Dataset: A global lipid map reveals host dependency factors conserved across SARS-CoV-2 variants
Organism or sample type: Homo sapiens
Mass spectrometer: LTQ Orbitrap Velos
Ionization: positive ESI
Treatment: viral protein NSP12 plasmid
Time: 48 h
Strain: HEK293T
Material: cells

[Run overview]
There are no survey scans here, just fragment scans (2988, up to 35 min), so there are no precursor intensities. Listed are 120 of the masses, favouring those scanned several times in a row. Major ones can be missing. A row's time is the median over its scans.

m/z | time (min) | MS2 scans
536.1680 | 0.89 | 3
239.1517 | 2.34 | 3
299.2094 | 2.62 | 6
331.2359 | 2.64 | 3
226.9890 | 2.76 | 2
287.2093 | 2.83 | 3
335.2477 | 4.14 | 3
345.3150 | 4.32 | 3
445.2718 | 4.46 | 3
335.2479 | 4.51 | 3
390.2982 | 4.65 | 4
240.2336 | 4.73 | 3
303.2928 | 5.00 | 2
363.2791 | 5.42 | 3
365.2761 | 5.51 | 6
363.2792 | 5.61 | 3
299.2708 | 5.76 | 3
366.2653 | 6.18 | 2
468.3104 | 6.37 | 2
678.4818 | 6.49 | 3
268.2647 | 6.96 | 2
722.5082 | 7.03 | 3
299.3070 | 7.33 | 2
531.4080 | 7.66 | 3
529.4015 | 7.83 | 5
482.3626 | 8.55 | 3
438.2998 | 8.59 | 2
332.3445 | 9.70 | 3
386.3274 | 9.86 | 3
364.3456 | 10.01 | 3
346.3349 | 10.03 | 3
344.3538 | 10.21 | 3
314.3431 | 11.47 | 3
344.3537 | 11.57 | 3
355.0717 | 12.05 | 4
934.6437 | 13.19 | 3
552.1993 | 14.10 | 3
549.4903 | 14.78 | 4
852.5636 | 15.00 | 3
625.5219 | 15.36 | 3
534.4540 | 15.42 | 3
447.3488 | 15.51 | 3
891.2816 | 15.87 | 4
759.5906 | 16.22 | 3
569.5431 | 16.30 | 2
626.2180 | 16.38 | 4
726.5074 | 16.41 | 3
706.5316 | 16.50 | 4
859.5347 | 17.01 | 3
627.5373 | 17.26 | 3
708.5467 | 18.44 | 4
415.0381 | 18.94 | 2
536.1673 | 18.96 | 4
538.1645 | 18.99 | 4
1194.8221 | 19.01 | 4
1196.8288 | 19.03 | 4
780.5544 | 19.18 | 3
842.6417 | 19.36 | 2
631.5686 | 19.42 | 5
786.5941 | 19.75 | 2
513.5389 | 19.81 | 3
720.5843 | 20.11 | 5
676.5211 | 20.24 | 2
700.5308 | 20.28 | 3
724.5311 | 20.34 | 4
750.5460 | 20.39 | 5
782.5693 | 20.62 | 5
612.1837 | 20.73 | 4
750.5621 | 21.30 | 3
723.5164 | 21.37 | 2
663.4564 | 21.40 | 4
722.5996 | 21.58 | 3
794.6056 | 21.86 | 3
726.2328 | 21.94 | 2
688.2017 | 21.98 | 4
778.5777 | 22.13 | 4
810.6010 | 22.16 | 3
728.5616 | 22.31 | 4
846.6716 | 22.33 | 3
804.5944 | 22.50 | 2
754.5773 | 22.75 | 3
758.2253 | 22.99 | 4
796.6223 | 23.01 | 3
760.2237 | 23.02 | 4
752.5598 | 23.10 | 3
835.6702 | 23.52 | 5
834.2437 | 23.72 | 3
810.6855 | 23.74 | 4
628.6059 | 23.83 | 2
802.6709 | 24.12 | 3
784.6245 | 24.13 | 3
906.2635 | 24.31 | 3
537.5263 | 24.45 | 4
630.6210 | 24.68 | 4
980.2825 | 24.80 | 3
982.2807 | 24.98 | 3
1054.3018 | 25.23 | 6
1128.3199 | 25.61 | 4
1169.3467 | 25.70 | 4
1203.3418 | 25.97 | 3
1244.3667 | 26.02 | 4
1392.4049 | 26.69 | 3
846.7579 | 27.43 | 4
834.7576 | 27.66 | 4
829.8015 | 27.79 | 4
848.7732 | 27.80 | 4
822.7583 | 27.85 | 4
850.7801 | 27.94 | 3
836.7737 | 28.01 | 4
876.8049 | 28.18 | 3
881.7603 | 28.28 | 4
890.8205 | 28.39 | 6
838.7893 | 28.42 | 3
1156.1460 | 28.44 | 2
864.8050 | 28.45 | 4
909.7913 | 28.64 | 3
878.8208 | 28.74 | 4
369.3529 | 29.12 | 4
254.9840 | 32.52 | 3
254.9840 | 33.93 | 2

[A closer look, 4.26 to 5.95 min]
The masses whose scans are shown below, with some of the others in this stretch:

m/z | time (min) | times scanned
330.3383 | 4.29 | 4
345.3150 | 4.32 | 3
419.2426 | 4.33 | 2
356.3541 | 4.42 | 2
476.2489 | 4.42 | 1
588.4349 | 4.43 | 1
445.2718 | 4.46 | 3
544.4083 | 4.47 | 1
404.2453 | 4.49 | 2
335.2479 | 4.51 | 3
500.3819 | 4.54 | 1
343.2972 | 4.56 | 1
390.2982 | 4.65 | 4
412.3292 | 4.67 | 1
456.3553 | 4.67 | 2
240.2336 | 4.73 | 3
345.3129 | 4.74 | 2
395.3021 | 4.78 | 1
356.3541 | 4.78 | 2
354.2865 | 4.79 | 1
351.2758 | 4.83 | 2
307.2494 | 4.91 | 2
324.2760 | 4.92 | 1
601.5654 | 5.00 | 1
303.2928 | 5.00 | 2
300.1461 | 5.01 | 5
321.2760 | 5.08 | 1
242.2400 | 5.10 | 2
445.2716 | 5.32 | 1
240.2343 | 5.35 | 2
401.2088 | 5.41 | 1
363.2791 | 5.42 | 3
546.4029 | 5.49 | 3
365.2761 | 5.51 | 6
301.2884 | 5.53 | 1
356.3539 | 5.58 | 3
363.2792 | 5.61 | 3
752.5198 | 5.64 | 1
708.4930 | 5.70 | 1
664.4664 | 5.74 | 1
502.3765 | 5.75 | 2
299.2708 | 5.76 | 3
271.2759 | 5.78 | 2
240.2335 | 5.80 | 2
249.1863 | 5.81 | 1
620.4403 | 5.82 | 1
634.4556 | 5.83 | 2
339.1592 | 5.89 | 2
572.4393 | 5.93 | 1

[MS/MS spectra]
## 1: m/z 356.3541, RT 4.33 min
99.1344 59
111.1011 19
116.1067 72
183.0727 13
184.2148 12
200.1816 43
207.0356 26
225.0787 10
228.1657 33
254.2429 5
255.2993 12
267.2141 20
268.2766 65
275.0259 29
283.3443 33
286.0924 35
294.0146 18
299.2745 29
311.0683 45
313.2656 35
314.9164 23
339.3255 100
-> Ion formula C22H46NO2+; adduct and structure open. Much of the strong signal is not assigned to this ion.

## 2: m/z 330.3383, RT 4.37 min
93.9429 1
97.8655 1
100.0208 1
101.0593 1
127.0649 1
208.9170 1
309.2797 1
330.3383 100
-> Tentative composition C20H44NO2+.

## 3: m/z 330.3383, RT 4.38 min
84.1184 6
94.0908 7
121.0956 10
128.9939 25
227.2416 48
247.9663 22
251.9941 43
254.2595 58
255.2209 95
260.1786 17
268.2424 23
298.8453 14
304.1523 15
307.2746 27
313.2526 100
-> Tentative composition C20H44NO2+. Much of the strong signal is not assigned to this ion.

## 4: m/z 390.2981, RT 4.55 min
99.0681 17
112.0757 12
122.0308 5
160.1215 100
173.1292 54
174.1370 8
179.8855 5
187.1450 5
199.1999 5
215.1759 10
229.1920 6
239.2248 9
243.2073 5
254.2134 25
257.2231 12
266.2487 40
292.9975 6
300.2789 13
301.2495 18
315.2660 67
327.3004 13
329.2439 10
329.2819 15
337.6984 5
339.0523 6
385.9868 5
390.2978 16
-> Mass differences fit C2H5NO2 to 315.2660. Small ions: 173.1292 C8H17N2O2+, 112.0757 C6H10NO+. Ranked ion formulas (unconfirmed): C19H40N3O5+ 0.44.

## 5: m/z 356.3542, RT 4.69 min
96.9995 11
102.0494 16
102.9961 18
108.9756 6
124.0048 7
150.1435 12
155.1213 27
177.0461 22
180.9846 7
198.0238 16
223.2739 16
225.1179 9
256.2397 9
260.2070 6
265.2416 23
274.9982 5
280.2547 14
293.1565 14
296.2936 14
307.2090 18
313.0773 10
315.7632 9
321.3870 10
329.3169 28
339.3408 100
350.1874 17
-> Tentative composition C22H46NO2+. Much of the strong signal is not assigned to this ion.

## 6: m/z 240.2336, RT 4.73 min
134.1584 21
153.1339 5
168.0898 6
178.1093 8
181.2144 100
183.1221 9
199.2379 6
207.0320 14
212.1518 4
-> Tentative composition C15H30NO+. A better scan would help confirm this. Much of the strong signal is not assigned to this ion.

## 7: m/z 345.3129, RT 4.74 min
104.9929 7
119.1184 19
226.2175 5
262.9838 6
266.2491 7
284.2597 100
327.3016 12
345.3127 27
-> Assigned product ions: 327.3016 C19H39N2O2+, 284.2597 C17H34NO2+, 119.1184 C5H15N2O+. Tentative composition C19H41N2O3+. Confidence 0.54.
Ranked candidates for C19H40N2O3 [M+H]+:
- C[N+](C)([O-])CCCNC(=O)CCCCCCCCCCCCCO (in silico) 0.13
- other 0.87

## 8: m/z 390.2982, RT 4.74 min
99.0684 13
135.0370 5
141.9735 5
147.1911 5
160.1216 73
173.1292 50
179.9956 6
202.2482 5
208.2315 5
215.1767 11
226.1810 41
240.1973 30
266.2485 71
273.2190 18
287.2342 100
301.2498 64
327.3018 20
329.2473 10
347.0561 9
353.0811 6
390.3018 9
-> Small ions: 173.1292 C8H17N2O2+. Ranked ion formulas (unconfirmed): C19H40N3O5+ 0.21.

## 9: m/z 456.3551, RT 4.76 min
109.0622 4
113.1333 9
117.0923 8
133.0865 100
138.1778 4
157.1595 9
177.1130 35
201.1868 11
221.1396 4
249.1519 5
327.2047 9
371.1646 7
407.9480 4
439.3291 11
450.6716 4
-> Assigned product ions: 201.1868 C12H25O2+, 177.1130 C8H17O4+, 133.0865 C6H13O3+. C22H50NO8+; most likely C22H46O8 as [M+NH4]+. No structure assigned. Confidence 0.97.

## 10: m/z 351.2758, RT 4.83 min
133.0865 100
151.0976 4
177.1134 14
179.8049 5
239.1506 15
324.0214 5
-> Tentatively 3,6,9,12,15-Pentaoxatricosan-1-ol, CCCCCCCCOCCOCCOCCOCCOCCO (C18H38O6, [M+H]+). Confidence 0.70. Likely class: Organooxygen compounds.
Ranked candidates for C18H38O6 [M+H]+:
- 3,6,9,12,15-Pentaoxatricosan-1-ol, CCCCCCCCOCCOCCOCCOCCOCCO 0.70
- other 0.30

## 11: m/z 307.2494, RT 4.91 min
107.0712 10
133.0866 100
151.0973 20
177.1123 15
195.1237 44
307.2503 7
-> Peaks explained: 195.1237 C8H19O5+, 177.1123 C8H17O4+, 151.0973 C6H15O4+, 133.0866 C6H13O3+, 107.0712 C4H11O3+. Likely CCCCCCCCOCCOCCOCCOCCO (C16H34O5, [M+H]+). Confidence 0.82. Likely class: Organooxygen compounds.
Ranked candidates for C16H34O5 [M+H]+:
- CCCCCCCCOCCOCCOCCOCCO 0.82
- other 0.18

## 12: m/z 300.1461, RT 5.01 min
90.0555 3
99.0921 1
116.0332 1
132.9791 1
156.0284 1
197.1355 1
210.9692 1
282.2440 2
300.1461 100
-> Small ions: 99.0921 C5H11N2+, 90.0555 C3H8NO2+.

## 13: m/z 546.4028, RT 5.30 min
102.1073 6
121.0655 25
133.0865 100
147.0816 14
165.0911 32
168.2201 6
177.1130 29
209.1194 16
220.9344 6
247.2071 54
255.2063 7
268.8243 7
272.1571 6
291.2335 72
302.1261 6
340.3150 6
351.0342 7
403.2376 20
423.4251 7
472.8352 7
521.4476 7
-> Assigned ions: 291.2335 C19H31O2+, 247.2071 C17H27O+, 165.0911 C10H13O2+. Tentatively CCCCCCCCCc1ccc(OCCOCCOCCOCCOCCOCCOCCO)cc1 or a related isomer (C29H52O8, [M+NH4]+). Confidence 0.51.
Ranked candidates for C29H52O8 [M+NH4]+:
- CCCCCCCCCc1ccc(OCCOCCOCCOCCOCCOCCOCCO)cc1 0.21
- CCCCCCC(C)(C)c1ccc(OCCOCCOCCOCCOCCOCCOCCO)cc1 0.17
- other 0.62

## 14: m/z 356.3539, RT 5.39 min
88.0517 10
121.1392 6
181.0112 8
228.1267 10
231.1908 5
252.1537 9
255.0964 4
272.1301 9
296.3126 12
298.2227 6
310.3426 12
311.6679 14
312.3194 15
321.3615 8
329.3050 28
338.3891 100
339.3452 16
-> Tentative composition C22H46NO2+. Much of the strong signal is not assigned to this ion.

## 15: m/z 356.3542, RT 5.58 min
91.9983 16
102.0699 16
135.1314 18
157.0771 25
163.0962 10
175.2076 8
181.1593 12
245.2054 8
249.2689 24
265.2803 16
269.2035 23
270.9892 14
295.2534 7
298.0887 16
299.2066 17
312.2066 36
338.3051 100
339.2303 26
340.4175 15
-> Tentative composition C22H46NO2+. A better scan would help confirm this. Much of the strong signal is not assigned to this ion.

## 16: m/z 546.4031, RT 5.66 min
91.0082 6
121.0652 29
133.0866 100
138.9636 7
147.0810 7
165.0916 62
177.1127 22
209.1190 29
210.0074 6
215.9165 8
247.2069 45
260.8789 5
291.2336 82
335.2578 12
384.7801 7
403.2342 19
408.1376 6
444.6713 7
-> Fragments: 403.2342 C20H35O8+, 291.2336 C19H31O2+, 247.2069 C17H27O+, 209.1190 C12H17O3+, 165.0916 C10H13O2+, 121.0652 C8H9O+. Tentatively CCCCCCCCCc1ccc(OCCOCCOCCOCCOCCOCCOCCO)cc1 or a related isomer (C29H52O8, [M+NH4]+). Confidence 0.51.
Ranked candidates for C29H52O8 [M+NH4]+:
- CCCCCCCCCc1ccc(OCCOCCOCCOCCOCCOCCOCCO)cc1 0.21
- CCCCCCC(C)(C)c1ccc(OCCOCCOCCOCCOCCOCCOCCO)cc1 0.17
- other 0.62

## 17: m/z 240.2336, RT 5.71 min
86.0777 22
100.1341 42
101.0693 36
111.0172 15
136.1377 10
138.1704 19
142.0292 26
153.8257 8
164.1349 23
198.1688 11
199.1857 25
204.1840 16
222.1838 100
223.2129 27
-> Tentative composition C15H30NO+. A better scan would help confirm this. Much of the strong signal is not assigned to this ion.

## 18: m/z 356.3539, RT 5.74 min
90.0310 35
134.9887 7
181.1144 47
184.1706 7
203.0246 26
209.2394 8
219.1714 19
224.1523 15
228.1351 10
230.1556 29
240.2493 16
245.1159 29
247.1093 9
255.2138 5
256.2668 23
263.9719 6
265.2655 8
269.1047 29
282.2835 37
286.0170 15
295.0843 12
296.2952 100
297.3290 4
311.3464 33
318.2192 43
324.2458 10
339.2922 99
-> Assigned product ions: 296.2952 C19H38NO+, 184.1706 C11H22NO+. Ion formula C22H46NO2+; adduct and structure open. Much of the strong signal is not assigned to this ion.

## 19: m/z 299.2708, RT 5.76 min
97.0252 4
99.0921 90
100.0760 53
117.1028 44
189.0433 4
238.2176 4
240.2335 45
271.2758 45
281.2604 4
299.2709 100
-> Peaks explained: 100.0760 C5H10NO+, 99.0921 C5H11N2+. C17H35N2O2+; most likely C17H34N2O2 as [M+H]+. No structure assigned. Confidence 0.94.
Ranked candidates for C17H34N2O2 [M+H]+:
- CCCCCCCCCCCC(=O)NCCCN(C)C=O (in silico) 0.08
- CCCCCCCCCCCC(=O)NCCCCNC=O (in silico) 0.03
- other 0.89

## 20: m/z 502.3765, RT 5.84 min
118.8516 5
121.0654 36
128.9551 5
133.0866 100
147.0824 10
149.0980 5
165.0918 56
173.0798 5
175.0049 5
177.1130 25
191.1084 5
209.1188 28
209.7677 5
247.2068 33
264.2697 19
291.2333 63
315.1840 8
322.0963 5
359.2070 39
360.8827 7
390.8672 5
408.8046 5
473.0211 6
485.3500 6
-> Tentatively CCCCCCCCCc1ccc(OCCOCCOCCOCCOCCOCCO)cc1 or a related isomer (C27H48O7, [M+NH4]+). Confidence 0.51.
Ranked candidates for C27H48O7 [M+NH4]+:
- CCCCCCCCCc1ccc(OCCOCCOCCOCCOCCOCCO)cc1 0.37
- CCCCCCC(C)(C)c1ccc(OCCOCCOCCOCCOCCOCCO)cc1 0.29
- CCC(C)CCC(CC)c1ccc(OCCOCCOCCOCCOCCOCCO)cc1 0.04
- other 0.30

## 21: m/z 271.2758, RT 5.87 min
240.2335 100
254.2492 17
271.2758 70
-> C16H35N2O+; most likely C16H34N2O as [M+H]+. No structure assigned. Confidence 0.99.
Ranked candidates for C16H34N2O [M+H]+:
- N-[3-(methylamino)propyl]dodecanamide, CCCCCCCCCCCC(=O)NCCCNC 0.08
- N-(3-aminopropyl)-N-methyldodecanamide, CCCCCCCCCCCC(=O)N(C)CCCN 0.06
- other 0.86

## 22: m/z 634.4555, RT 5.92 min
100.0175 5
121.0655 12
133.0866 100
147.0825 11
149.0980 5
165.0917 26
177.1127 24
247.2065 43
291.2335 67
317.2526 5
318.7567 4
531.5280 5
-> Peaks explained: 291.2335 C19H31O2+, 133.0866 C6H13O3+. Nonoxynol-9, CCCCCCCCCc1ccc(OCCOCCOCCOCCOCCOCCOCCOCCOCCO)cc1 or a close isomer (C33H60O10, [M+NH4]+). Confidence 0.99.
Ranked candidates for C33H60O10 [M+NH4]+:
- Nonoxynol-9, CCCCCCCCCc1ccc(OCCOCCOCCOCCOCCOCCOCCOCCOCCO)cc1 0.37
- CCC(C)CC(C)(CC)c1ccc(OCCOCCOCCOCCOCCOCCOCCOCCOCCO)cc1 0.06
- CCC(C)CCC(CC)c1ccc(OCCOCCOCCOCCOCCOCCOCCOCCOCCO)cc1 0.05
- CCCCCCC(C)(C)c1ccc(OCCOCCOCCOCCOCCOCCOCCOCCOCCO)cc1 0.04
- other 0.48

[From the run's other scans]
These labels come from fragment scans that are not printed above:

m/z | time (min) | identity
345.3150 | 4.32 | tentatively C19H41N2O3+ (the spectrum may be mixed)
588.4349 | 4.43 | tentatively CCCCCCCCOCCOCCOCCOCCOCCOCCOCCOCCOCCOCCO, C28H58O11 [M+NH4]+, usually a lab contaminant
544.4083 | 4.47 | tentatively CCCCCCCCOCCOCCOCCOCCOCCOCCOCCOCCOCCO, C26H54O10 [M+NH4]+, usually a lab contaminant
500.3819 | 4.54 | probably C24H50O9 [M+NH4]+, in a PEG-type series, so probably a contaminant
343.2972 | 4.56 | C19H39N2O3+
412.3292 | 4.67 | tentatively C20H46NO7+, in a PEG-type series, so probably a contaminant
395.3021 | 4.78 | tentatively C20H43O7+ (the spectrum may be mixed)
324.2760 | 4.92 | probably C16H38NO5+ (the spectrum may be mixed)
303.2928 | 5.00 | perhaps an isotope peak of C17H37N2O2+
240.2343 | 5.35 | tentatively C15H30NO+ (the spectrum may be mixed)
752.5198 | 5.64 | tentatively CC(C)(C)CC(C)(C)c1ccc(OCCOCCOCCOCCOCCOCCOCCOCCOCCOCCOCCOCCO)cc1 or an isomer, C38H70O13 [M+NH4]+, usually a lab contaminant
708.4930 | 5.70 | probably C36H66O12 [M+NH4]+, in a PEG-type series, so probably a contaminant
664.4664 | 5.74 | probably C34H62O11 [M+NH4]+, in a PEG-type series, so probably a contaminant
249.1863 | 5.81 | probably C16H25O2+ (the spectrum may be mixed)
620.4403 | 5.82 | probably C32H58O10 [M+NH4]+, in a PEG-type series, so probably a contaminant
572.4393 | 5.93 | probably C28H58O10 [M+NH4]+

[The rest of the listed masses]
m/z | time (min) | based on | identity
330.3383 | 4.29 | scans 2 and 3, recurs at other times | tentatively C20H44NO2+ (perhaps background, or a peak's tail)
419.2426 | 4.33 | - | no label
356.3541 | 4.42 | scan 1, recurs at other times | probably C22H46NO2+ (the spectrum may be mixed) (perhaps background, or a peak's tail)
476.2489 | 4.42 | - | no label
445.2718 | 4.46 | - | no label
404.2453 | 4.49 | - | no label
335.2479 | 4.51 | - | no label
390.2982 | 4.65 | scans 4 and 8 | no label
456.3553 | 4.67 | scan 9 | probably C22H46O8 [M+NH4]+, in a PEG-type series, so probably a contaminant
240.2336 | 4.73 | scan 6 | tentatively C15H30NO+ (the spectrum may be mixed)
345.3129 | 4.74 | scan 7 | tentatively C19H41N2O3+
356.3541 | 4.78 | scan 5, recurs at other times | tentatively C22H46NO2+ (the spectrum may be mixed) (perhaps background, or a peak's tail)
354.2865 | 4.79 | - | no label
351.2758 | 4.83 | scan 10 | tentatively 3,6,9,12,15-Pentaoxatricosan-1-ol, C18H38O6 [M+H]+, usually a lab contaminant
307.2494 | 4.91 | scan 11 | likely CCCCCCCCOCCOCCOCCOCCO, C16H34O5 [M+H]+, usually a lab contaminant
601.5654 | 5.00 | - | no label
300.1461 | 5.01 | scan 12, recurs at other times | no label (perhaps background, or a peak's tail)
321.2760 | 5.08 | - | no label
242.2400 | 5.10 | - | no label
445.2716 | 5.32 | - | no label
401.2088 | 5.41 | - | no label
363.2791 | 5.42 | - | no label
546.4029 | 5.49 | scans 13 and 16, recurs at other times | tentatively CCCCCCCCCc1ccc(OCCOCCOCCOCCOCCOCCOCCO)cc1 or an isomer, C29H52O8 [M+NH4]+, usually a lab contaminant (perhaps background, or a peak's tail)
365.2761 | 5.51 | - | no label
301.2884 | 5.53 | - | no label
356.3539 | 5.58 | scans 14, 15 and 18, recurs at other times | tentatively C22H46NO2+ (the spectrum may be mixed) (perhaps background, or a peak's tail)
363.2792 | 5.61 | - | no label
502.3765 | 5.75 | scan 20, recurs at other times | tentatively CCCCCCCCCc1ccc(OCCOCCOCCOCCOCCOCCO)cc1 or an isomer, C27H48O7 [M+NH4]+, usually a lab contaminant (perhaps background, or a peak's tail)
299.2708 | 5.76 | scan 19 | probably C17H34N2O2 [M+H]+
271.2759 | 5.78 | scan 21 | probably C16H34N2O [M+H]+
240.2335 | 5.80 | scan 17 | tentatively C15H30NO+ (the spectrum may be mixed)
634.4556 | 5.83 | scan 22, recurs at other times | Nonoxynol-9 or an isomer, C33H60O10 [M+NH4]+, usually a lab contaminant (perhaps background, or a peak's tail)
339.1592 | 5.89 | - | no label